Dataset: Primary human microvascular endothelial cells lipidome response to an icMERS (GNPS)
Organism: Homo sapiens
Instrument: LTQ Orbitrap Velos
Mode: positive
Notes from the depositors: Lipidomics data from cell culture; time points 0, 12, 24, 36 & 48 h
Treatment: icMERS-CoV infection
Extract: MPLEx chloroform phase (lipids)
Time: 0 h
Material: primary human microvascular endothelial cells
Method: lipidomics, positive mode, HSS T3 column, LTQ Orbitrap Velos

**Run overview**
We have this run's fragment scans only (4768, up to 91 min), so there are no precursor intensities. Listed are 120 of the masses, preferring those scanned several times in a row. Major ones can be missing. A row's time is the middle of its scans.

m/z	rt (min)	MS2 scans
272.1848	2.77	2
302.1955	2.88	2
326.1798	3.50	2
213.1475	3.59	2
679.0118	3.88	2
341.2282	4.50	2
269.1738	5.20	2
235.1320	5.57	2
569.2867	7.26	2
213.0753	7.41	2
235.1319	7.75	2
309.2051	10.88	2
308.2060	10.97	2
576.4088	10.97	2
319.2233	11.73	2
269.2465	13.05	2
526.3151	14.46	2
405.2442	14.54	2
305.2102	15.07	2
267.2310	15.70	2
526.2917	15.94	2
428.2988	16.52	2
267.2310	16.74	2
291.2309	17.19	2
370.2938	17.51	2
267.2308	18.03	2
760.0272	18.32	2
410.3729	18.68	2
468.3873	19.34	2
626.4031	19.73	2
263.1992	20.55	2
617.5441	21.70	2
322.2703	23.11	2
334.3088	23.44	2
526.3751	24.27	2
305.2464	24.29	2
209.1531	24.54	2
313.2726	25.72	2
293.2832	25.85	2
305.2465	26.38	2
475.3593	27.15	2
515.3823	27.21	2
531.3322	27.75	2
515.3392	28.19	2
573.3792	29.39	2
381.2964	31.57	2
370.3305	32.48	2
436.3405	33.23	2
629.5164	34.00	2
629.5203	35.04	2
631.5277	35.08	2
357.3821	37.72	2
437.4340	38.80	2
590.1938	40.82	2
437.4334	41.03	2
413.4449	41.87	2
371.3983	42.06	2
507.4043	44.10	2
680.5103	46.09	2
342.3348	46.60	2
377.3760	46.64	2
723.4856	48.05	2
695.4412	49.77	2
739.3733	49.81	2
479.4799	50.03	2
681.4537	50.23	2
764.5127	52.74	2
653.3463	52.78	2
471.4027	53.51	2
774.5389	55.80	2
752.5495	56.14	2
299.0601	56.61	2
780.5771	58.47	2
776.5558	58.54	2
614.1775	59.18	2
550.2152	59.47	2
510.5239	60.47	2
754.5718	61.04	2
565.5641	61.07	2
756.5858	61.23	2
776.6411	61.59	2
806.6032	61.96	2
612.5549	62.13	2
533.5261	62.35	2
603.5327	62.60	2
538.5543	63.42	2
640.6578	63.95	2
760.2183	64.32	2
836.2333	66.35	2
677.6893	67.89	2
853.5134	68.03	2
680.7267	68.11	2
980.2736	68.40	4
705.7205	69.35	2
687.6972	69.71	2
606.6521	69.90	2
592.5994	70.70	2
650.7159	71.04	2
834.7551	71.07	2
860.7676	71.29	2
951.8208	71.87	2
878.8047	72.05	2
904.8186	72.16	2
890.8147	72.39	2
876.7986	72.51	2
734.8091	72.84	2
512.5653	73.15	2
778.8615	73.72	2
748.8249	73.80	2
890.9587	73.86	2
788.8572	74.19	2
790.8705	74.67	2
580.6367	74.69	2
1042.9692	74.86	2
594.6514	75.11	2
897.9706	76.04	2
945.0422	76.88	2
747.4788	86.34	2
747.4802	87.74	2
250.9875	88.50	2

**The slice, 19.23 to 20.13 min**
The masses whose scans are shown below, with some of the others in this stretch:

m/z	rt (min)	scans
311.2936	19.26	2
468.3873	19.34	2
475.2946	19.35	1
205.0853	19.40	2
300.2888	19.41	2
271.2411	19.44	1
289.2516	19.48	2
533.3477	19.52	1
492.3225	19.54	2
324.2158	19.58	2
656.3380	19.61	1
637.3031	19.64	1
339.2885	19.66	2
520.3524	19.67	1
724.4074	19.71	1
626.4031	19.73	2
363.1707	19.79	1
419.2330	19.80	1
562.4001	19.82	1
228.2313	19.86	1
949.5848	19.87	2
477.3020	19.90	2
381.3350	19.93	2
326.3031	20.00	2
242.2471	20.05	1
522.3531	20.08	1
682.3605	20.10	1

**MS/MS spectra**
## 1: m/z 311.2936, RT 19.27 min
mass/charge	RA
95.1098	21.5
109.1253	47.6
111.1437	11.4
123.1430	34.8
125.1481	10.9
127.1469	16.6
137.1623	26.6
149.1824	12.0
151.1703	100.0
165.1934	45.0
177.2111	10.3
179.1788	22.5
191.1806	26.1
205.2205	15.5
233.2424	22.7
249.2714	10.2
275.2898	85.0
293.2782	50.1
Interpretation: C20H39O2+; most likely C20H38O2 as [M+H]+. No structure assigned. Much of the strong signal is not assigned to this ion.

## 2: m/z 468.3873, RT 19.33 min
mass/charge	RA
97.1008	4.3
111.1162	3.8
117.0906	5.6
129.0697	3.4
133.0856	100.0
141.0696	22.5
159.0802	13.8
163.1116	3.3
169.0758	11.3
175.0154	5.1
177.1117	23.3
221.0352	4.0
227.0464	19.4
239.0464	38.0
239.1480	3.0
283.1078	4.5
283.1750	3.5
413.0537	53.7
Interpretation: Tentatively Hexaethylene glycol monododecyl ether, CCCCCCCCCCCCOCCOCCOCCOCCOCCOCCO or a related isomer (C24H50O7, [M+NH4]+). Likely class: Organooxygen compounds.
Annotated peaks: 97.1008 C7H13+; 117.0906 C6H13O2+; 141.0696 C11H9+; 159.0802 C11H11O+

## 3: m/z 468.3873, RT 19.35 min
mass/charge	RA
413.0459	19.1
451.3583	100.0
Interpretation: Best ion formula, uncertain: C24H54NO7+. A better scan would help confirm this.

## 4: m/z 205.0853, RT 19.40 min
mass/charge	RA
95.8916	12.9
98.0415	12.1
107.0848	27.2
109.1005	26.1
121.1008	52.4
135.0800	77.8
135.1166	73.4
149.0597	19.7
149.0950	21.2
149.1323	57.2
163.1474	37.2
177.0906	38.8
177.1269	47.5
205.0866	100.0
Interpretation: Best ion formula, uncertain: C12H13O3+.

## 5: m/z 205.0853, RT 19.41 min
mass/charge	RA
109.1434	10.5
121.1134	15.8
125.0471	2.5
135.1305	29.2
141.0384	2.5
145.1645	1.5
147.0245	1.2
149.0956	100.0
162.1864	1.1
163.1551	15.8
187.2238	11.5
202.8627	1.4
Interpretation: Best ion formula, uncertain: C12H13O3+.
Annotated peaks: 149.0956 C10H13O+ (C2O2 lost)
Candidates for C12H12O3 [M+H]+, with the chance of each: 4-ethyl-7-methoxycoumarin, CCc1cc(=O)oc2cc(OC)ccc12: 0.34; O=Cc1oc2c(c1C1CC1)C(=O)CCC2: 0.03; none of these: 0.63

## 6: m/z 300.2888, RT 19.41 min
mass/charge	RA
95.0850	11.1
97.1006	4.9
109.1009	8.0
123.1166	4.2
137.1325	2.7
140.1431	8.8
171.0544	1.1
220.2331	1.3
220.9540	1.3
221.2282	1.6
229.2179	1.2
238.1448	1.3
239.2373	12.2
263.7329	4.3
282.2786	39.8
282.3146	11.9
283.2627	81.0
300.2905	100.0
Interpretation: Tentatively Palmitoylethanolamide, CCCCCCCCCCCCCCCC(=O)NCCO or a related isomer (C18H37NO2, [M+H]+).
Annotated peaks: 95.0850 C7H11+; 97.1006 C7H13+; 109.1009 C8H13+; 123.1166 C9H15+; 140.1431 C9H18N+; 239.2373 C16H31O+ (C2H7NO lost); 282.2786 C18H36NO+ (H2O lost); 283.2627 C18H35O2+ (NH3 lost); 300.2905 precursor

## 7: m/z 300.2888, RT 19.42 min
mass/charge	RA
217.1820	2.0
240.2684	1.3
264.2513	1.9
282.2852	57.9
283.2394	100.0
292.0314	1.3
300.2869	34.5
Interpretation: The ion is C18H38NO2+. Much of the strong signal is not assigned to this ion.

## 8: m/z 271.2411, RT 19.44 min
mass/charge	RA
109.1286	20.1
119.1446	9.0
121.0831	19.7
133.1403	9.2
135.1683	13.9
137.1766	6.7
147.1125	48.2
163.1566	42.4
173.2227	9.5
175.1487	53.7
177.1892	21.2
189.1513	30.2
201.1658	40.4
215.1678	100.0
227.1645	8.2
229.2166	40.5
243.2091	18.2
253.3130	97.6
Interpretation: Best ion formula, uncertain: C20H31+. A better scan would help confirm this. Much of the strong signal is not assigned to this ion.

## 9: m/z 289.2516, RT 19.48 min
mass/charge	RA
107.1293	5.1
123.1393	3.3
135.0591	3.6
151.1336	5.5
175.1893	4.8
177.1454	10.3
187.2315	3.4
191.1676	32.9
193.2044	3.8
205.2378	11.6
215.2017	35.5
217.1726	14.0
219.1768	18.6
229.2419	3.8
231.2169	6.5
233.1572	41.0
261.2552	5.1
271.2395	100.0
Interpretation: The ion is C20H33O+. A better scan would help confirm this. Much of the strong signal is not assigned to this ion.

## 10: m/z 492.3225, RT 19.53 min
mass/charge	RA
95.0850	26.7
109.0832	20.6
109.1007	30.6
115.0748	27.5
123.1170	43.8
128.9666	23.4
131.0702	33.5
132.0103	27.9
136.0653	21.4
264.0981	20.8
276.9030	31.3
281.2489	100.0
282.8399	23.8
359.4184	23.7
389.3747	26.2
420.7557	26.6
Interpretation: Best ion formula, uncertain: C28H47NO4P+. A better scan would help confirm this.

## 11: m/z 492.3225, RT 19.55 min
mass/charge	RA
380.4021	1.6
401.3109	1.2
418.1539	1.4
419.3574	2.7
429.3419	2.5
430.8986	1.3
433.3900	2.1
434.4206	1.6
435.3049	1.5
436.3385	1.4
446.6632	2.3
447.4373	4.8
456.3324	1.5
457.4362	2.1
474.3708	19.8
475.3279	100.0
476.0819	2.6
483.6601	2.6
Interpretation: Best ion formula, uncertain: C28H47NO4P+. A better scan would help confirm this. Much of the strong signal is not assigned to this ion.

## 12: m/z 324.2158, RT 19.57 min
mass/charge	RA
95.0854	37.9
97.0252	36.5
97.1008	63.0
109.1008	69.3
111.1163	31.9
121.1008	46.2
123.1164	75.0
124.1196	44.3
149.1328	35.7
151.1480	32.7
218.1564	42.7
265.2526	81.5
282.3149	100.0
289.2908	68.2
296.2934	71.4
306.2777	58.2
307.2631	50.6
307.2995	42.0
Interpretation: Best ion formula, uncertain: C18H30NO4+.

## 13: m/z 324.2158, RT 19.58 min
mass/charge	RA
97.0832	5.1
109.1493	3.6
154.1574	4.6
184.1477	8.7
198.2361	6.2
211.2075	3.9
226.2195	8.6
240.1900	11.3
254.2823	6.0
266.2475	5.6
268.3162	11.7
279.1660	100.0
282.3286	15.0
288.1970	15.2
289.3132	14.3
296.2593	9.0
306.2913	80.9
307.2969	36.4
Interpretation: Best ion formula, uncertain: C18H30NO4+. Much of the strong signal is not assigned to this ion.

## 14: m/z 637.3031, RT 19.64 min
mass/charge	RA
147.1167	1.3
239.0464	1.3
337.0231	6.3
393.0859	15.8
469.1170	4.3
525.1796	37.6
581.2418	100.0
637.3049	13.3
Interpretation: Mass differences fit C4H8 to 581.2418. Tentative formulas, best first: C29H49O15+, score 0.73. The first would be C29H48O15 as [M+H]+. Assuming C29H49O15+: assigned product ions: 581.2418 C25H41O15+, 525.1796 C21H33O15+, 469.1170 C17H25O15+, 393.0859 C11H21O15+.

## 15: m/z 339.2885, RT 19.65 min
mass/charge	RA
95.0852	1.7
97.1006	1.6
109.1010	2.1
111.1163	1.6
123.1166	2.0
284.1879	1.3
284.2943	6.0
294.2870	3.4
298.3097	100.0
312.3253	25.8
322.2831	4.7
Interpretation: The ion is C21H39O3+. A better scan would help confirm this. Much of the strong signal is not assigned to this ion.

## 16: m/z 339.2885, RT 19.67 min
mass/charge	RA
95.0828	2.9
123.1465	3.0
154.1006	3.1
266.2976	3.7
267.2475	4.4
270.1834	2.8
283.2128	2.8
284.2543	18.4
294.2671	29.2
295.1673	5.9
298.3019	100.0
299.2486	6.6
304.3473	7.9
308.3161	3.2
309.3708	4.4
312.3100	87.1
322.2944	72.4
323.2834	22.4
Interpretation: The ion is C21H39O3+. A better scan would help confirm this. Much of the strong signal is not assigned to this ion.

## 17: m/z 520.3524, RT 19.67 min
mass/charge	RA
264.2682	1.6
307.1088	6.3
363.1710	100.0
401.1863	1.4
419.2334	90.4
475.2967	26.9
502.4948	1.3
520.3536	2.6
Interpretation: [M+NH4]+ of C30H47O4P; best candidate, uncertain: bis(2,4-ditert-butylphenyl) ethyl phosphate, CCOP(=O)(Oc1ccc(C(C)(C)C)cc1C(C)(C)C)Oc1ccc(C(C)(C)C)cc1C(C)(C)C. A better scan would help confirm this.
Annotated peaks: 307.1088 C16H20O4P+; 363.1710 C20H28O4P+; 419.2334 C24H36O4P+; 475.2967 C28H44O4P+ (C2H7N lost); 520.3536 precursor
Candidates for C30H47O4P [M+NH4]+, with the chance of each: bis(2,4-ditert-butylphenyl) ethyl phosphate, CCOP(=O)(Oc1ccc(C(C)(C)C)cc1C(C)(C)C)Oc1ccc(C(C)(C)C)cc1C(C)(C)C: 0.58; none of these: 0.42

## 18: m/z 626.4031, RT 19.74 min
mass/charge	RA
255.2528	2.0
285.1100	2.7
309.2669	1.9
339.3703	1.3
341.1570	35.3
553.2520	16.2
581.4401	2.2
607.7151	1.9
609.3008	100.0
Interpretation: The ion is C37H56NO7+. A better scan would help confirm this. Much of the strong signal is not assigned to this ion.

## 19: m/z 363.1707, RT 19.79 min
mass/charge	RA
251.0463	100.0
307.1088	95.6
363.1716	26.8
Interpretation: C20H28O4P+; most likely C20H27O4P as [M+H]+. No structure assigned. Likely class: Organic phosphoric acids and derivatives.
Annotated peaks: 251.0463 C12H12O4P+; 307.1088 C16H20O4P+ (C4H8 lost); 363.1716 precursor
Candidates for C20H27O4P [M+H]+, with the chance of each: bis(4-tert-butylphenyl) hydrogen phosphate, CC(C)(C)c1ccc(OP(=O)(O)Oc2ccc(C(C)(C)C)cc2)cc1: 0.28; bis(2-tert-butylphenyl) hydrogen phosphate, CC(C)(C)c1ccccc1OP(=O)(O)Oc1ccccc1C(C)(C)C: 0.08; none of these: 0.64

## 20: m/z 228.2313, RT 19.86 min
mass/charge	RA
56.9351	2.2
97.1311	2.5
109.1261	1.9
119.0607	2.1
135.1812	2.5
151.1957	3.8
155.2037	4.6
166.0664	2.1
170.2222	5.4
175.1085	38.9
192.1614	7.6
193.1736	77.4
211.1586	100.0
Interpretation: Best ion formula, uncertain: C14H30NO+. A better scan would help confirm this.

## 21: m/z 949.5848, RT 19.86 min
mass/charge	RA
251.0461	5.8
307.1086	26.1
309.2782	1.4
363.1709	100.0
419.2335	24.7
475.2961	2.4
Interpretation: Best ion formula, uncertain: C56H87O8P2+.
Annotated peaks: 251.0461 C12H12O4P+; 307.1086 C16H20O4P+; 363.1709 C20H28O4P+; 419.2335 C24H36O4P+

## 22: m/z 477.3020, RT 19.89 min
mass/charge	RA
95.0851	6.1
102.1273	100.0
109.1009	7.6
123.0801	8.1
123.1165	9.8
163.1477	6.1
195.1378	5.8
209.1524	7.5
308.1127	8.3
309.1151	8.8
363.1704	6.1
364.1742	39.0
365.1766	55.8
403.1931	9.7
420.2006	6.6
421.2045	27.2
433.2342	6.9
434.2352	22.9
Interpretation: Fragments with one fitting formula: 163.1477 C12H19+, 123.1165 C9H15+, 123.0801 C8H11O+, 109.1009 C8H13+, 102.1273 C6H16N+, 95.0851 C7H11+.

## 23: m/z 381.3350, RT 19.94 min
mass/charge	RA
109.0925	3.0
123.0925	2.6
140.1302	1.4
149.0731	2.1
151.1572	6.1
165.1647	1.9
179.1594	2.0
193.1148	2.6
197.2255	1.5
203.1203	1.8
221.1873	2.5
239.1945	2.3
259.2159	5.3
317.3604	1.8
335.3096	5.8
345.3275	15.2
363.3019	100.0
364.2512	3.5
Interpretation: The ion is C24H45O3+. A better scan would help confirm this. Much of the strong signal is not assigned to this ion.

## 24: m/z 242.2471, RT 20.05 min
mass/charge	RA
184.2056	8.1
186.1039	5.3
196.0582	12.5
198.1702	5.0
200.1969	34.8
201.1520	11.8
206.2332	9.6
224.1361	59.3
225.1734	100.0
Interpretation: Best ion formula, uncertain: C15H32NO+. A better scan would help confirm this.

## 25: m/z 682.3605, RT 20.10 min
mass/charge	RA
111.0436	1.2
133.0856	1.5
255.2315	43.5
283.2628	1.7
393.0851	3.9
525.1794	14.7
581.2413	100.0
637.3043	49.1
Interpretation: Mass differences fit C2H7N to 637.3043. Tentative formulas, best first: C31H56NO15+, score 0.51. Assuming C31H56NO15+: peaks explained: 637.3043 C29H49O15+, 581.2413 C25H41O15+, 525.1794 C21H33O15+, 255.2315 C16H31O2+.

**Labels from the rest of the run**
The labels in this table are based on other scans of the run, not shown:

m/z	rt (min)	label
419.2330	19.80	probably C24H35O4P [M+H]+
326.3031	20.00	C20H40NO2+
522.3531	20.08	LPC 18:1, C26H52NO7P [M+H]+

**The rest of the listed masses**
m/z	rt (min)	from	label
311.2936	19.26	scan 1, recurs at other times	probably C20H38O2 [M+H]+ (the spectrum may be mixed) (perhaps background, or a peak's tail)
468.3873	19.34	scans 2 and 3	tentatively Hexaethylene glycol monododecyl ether or an isomer, C24H50O7 [M+NH4]+, usually a lab contaminant
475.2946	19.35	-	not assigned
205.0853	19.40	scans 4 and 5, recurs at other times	tentatively C12H13O3+ (perhaps background, or a peak's tail)
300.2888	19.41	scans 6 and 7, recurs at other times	tentatively Palmitoylethanolamide or an isomer, C18H37NO2 [M+H]+ (perhaps background, or a peak's tail)
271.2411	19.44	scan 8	tentatively C20H31+ (the spectrum may be mixed)
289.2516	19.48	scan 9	probably C20H33O+ (the spectrum may be mixed)
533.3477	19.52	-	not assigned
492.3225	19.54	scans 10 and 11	tentatively C28H47NO4P+
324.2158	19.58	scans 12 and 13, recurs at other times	tentatively C18H30NO4+ (perhaps background, or a peak's tail)
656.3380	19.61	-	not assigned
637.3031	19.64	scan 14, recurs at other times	not assigned (perhaps background, or a peak's tail)
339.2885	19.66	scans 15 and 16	probably C21H39O3+ (the spectrum may be mixed)
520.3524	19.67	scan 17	tentatively bis(2,4-ditert-butylphenyl) ethyl phosphate, C30H47O4P [M+NH4]+, usually a lab contaminant
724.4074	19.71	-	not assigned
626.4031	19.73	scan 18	probably C37H56NO7+ (the spectrum may be mixed)
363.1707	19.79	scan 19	probably C20H27O4P [M+H]+
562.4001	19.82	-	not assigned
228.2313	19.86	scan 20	tentatively C14H30NO+
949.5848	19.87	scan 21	tentatively C56H87O8P2+
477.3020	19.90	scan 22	not assigned
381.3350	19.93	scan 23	probably C24H45O3+ (the spectrum may be mixed)
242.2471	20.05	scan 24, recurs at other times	tentatively C15H32NO+ (perhaps background, or a peak's tail)
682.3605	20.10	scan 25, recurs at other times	not assigned (perhaps background, or a peak's tail)